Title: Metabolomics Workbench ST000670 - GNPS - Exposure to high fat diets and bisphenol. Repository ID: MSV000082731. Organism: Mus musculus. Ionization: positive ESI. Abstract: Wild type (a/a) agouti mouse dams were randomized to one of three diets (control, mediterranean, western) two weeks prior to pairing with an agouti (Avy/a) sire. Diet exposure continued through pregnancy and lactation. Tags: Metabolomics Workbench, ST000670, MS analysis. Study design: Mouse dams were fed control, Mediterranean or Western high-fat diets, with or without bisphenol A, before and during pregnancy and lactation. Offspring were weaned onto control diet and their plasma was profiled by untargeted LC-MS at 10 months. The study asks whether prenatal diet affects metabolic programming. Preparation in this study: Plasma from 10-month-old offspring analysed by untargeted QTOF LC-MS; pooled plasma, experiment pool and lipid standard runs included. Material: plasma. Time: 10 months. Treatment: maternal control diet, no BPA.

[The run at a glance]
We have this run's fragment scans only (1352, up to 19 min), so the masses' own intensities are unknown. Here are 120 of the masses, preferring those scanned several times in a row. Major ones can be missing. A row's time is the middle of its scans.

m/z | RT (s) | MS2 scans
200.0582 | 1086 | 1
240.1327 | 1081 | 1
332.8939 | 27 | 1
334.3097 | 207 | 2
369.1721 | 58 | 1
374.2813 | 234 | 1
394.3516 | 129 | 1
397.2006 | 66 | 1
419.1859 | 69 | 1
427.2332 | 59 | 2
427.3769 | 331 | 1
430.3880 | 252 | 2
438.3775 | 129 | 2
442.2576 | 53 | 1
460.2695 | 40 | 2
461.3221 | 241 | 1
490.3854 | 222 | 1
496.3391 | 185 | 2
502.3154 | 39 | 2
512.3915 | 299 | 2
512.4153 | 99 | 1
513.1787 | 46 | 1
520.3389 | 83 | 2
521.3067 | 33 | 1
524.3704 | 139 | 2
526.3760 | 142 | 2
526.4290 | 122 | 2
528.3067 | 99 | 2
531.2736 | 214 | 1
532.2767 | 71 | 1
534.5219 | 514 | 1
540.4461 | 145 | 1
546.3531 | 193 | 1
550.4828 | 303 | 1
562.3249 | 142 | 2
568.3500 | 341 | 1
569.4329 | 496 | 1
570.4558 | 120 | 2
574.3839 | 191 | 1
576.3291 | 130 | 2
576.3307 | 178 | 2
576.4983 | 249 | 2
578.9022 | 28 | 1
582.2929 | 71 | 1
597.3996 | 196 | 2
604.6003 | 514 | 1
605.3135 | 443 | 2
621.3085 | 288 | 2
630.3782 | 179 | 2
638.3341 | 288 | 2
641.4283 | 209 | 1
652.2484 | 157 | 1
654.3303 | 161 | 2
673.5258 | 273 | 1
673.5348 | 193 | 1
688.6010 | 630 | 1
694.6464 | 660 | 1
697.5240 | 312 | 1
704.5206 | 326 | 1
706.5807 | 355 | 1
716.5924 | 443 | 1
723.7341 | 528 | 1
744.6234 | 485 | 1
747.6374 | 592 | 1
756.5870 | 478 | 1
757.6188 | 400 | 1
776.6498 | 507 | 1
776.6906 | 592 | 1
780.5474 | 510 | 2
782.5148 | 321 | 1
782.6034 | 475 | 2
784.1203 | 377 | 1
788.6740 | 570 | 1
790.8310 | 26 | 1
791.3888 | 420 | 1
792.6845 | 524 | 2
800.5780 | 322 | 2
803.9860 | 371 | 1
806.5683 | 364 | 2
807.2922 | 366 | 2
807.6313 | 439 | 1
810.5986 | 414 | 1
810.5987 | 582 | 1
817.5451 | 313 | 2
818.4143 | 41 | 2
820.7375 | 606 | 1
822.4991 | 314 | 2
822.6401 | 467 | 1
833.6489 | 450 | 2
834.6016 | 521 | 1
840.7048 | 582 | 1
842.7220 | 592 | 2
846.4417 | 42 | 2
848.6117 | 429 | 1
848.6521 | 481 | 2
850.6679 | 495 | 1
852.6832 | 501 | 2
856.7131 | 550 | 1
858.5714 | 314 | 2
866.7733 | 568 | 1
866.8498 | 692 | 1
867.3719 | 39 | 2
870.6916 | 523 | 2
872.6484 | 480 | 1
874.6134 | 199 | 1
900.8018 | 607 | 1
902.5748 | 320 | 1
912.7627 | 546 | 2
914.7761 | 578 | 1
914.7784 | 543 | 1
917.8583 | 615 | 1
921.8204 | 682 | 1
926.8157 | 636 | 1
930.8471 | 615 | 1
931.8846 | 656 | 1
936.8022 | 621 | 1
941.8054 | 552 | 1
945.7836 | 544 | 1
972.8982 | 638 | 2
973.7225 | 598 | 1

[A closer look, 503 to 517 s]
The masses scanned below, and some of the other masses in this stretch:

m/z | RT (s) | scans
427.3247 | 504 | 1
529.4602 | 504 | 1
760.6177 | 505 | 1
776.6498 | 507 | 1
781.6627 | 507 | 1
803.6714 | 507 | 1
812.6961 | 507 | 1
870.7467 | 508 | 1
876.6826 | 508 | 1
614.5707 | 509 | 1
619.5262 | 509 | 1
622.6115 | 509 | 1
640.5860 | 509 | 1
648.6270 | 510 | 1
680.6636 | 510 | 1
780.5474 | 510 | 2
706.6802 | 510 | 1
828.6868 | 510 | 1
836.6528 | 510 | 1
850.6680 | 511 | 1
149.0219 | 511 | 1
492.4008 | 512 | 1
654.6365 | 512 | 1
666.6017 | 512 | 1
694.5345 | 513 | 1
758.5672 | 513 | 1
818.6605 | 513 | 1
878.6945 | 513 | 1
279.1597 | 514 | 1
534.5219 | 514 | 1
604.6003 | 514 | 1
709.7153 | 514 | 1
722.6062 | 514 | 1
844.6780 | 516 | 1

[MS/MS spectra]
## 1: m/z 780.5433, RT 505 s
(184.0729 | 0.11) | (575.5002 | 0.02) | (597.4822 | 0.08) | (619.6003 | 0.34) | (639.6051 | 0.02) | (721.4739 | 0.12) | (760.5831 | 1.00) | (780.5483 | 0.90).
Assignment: Composition C42H80NNaO8P+; not identified further.

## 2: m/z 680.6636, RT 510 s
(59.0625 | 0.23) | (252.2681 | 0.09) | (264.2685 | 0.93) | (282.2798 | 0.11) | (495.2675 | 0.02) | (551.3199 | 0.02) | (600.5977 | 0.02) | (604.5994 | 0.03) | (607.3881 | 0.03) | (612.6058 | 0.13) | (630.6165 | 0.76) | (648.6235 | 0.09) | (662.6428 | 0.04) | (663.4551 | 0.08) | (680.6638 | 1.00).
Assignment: Tentative formulas, best first: C42H86N3O3+ 0.53. Top candidate: [M+H]+ of C42H85N3O3. If C42H86N3O3+: fragments: 282.2798 C18H36NO+, 264.2685 C18H34N+, 252.2681 C17H34N+. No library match.

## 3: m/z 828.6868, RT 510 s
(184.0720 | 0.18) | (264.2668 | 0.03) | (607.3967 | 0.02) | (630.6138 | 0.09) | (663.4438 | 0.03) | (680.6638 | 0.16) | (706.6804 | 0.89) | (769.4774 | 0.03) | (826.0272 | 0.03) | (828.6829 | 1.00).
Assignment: Tentative composition C48H95NO7P+. This scan alone may not settle the call.
Annotated peaks:
828.6829 C48H95NO7P+ precursor

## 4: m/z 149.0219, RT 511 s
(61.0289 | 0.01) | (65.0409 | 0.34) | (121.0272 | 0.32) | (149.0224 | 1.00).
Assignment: Tentative composition C8H5O3+. This scan alone may not settle the call.

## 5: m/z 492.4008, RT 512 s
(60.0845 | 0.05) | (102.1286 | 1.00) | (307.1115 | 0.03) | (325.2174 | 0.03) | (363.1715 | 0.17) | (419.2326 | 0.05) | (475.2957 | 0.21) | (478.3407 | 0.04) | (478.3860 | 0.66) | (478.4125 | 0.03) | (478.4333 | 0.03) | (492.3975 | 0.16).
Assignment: Tentative composition C30H54NO4+. This scan alone may not settle the call.

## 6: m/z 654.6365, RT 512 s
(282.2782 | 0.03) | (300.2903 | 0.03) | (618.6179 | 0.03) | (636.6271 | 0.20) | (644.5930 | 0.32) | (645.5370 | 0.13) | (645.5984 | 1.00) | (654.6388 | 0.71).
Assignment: Likely inorganic or metal-containing ion.

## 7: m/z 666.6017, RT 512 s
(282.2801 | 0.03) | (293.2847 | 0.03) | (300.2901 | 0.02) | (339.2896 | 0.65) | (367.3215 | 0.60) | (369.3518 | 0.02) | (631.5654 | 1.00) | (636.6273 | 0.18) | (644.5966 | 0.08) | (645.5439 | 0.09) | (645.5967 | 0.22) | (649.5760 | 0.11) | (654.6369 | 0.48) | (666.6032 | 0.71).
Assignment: Fragments are those of a diacylglycerol. Mass fits DG 18:1_20:1, C41H76O5, as [M+NH4]+.
Annotated peaks:
339.2896 C21H39O3+
367.3215 C23H43O3+
631.5654 C41H75O4+ (H2O + NH3 lost)
649.5760 C41H77O5+ (NH3 lost)
666.6032 C41H80NO5+ precursor

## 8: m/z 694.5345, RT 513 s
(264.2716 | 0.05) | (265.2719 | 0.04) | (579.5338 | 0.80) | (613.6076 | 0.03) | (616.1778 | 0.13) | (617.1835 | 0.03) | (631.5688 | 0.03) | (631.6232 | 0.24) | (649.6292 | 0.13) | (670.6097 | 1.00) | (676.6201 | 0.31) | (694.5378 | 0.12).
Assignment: Likely inorganic or metal-containing ion.

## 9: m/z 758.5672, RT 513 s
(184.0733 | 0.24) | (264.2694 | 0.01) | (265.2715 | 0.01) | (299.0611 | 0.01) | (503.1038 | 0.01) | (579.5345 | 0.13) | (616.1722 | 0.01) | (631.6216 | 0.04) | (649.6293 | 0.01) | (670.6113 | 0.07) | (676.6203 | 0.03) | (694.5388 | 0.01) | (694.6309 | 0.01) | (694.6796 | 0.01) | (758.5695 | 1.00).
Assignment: phosphatidylcholine; PC 34:2; C42H80NO8P; [M+H]+.
Annotated peaks:
184.0733 C5H15NO4P+
579.5345 C37H71O4+
694.5388 C37H77NO8P+ (C5H4 lost)
758.5695 C42H81NO8P+ precursor

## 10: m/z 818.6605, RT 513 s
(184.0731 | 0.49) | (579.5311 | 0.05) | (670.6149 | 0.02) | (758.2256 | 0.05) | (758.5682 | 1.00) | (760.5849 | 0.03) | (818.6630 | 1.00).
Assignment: Composition C46H93NO8P+; not identified further.

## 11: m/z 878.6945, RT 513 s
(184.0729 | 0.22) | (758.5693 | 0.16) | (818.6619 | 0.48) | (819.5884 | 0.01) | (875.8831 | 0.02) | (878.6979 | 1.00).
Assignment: Tentative composition C52H97NO7P+. This scan alone may not settle the call.

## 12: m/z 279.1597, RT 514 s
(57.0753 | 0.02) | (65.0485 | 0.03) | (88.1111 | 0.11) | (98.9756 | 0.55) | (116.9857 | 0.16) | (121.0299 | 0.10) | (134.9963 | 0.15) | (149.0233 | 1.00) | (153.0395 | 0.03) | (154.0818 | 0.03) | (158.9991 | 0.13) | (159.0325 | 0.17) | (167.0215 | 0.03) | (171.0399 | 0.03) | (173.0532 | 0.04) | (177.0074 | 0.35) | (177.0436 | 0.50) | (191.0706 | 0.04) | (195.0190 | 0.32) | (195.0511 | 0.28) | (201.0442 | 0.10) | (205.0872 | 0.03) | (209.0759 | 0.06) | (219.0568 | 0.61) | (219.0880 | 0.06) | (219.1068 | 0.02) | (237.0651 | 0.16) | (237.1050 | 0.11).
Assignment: Likely formula C16H22O4 ([M+H]+, ion C16H23O4+). Much of the strong signal is not assigned to this ion.

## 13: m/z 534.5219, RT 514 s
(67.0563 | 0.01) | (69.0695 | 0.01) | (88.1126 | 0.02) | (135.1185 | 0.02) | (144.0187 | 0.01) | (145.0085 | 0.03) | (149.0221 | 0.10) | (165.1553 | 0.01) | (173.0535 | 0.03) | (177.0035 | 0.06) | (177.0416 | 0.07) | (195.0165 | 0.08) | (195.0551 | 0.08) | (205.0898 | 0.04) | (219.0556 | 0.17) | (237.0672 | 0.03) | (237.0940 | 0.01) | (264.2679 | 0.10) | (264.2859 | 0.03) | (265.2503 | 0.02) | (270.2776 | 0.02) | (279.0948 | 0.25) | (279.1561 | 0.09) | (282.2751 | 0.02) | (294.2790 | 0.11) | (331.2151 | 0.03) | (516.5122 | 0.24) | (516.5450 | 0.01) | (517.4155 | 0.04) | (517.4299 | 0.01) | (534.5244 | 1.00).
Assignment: Composition C35H68NO2+; not identified further. This scan alone may not settle the call.

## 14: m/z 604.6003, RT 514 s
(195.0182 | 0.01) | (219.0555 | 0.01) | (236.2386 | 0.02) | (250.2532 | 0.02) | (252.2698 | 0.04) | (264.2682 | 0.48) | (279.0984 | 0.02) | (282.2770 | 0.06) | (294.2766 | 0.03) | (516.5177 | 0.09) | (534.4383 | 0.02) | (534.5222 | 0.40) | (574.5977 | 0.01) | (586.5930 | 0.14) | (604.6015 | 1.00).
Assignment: ceramide; Cer 18:1;O2/22:0; C40H79NO3; [M+H-H2O]+.
Annotated peaks:
252.2698 C17H34N+
264.2682 C18H34N+
534.5222 C35H68NO2+ (C5H10 lost)
586.5930 C40H76NO+ (H2O lost)
604.6015 C40H78NO2+ precursor

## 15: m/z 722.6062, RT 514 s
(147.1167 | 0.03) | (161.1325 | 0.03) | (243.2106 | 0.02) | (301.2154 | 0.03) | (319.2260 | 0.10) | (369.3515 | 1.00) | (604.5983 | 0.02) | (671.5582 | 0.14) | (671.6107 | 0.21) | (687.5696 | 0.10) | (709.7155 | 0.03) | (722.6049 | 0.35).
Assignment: Lipid CE 20:4;O2 (C47H76O4, [M+NH4]+); chains and positions are not fixed.
Annotated peaks:
319.2260 C20H31O3+
369.3515 C27H45+
687.5696 C47H75O3+ (H2O + NH3 lost)
722.6049 C47H80NO4+ precursor

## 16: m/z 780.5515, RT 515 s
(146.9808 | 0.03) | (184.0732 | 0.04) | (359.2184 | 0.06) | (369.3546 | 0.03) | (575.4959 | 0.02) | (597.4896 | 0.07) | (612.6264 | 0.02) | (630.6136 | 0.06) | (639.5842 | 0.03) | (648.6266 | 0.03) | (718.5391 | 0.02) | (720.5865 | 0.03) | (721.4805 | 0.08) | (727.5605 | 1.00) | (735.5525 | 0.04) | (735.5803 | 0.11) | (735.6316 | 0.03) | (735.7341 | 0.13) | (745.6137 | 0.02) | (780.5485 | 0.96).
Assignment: Elutes with scan 9, and together they fit one molecule, C42H80NO8P, as [M+H]+ there and [M+Na]+ here. Lipid PC 34:2 (C42H80NO8P, [M+Na]+); chains and positions are not fixed. This ion alone may not settle the call.
Annotated peaks:
597.4896 C39H65O4+
721.4805 C39H71NaO8P+ (C3H9N lost)
727.5605 C42H80O7P+ (NNaO lost)
780.5485 C42H80NNaO8P+ precursor

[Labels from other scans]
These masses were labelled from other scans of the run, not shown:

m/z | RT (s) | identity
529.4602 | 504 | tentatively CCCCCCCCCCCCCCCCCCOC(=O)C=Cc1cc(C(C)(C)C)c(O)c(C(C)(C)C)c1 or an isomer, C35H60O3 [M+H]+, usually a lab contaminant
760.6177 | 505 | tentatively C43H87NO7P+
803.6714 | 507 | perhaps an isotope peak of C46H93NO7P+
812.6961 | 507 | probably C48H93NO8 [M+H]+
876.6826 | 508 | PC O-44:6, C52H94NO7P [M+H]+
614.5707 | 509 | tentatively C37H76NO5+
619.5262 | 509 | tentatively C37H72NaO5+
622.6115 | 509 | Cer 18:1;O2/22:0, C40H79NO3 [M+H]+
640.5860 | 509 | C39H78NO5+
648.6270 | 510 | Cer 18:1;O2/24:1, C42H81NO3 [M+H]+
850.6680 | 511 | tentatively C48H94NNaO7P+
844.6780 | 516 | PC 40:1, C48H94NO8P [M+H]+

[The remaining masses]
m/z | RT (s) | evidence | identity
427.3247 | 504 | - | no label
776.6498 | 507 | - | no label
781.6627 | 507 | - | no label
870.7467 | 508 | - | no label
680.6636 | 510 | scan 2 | no label
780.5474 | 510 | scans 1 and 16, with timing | probably [M+Na]+ of the molecule that gives 758.5672 (PC 34:2)
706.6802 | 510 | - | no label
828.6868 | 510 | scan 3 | tentatively C48H95NO7P+
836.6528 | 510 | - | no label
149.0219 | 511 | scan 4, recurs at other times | tentatively C8H5O3+ (perhaps background, or a peak's tail)
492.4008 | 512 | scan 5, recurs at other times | tentatively C30H54NO4+ (perhaps background, or a peak's tail)
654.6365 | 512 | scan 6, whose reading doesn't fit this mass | no label
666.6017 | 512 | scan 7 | DG 18:1_20:1, C41H76O5 [M+NH4]+
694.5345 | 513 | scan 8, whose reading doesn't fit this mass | no label
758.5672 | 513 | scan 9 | PC 34:2, C42H80NO8P [M+H]+
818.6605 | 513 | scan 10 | probably C46H93NO8P+
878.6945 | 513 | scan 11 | tentatively C52H97NO7P+
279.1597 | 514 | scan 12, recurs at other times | probably C16H22O4 [M+H]+ (the spectrum may be mixed) (perhaps background, or a peak's tail)
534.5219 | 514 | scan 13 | probably C35H68NO2+
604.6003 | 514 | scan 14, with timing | probably [M+H-H2O]+ of the molecule that gives 622.6115 (Cer 18:1;O2/22:0)
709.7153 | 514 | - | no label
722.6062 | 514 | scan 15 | CE 20:4;O2, C47H76O4 [M+NH4]+

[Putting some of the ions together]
- At 509 s, 2 masses probably come from one molecule, Cer 18:1;O2/22:0 (C40H79NO3): 622.6115 [M+H]+ and 604.6003 [M+H-H2O]+.
- At 513 s, 2 masses probably come from one molecule, PC 34:2 (C42H80NO8P): 758.5672 [M+H]+ and 780.5474 [M+Na]+.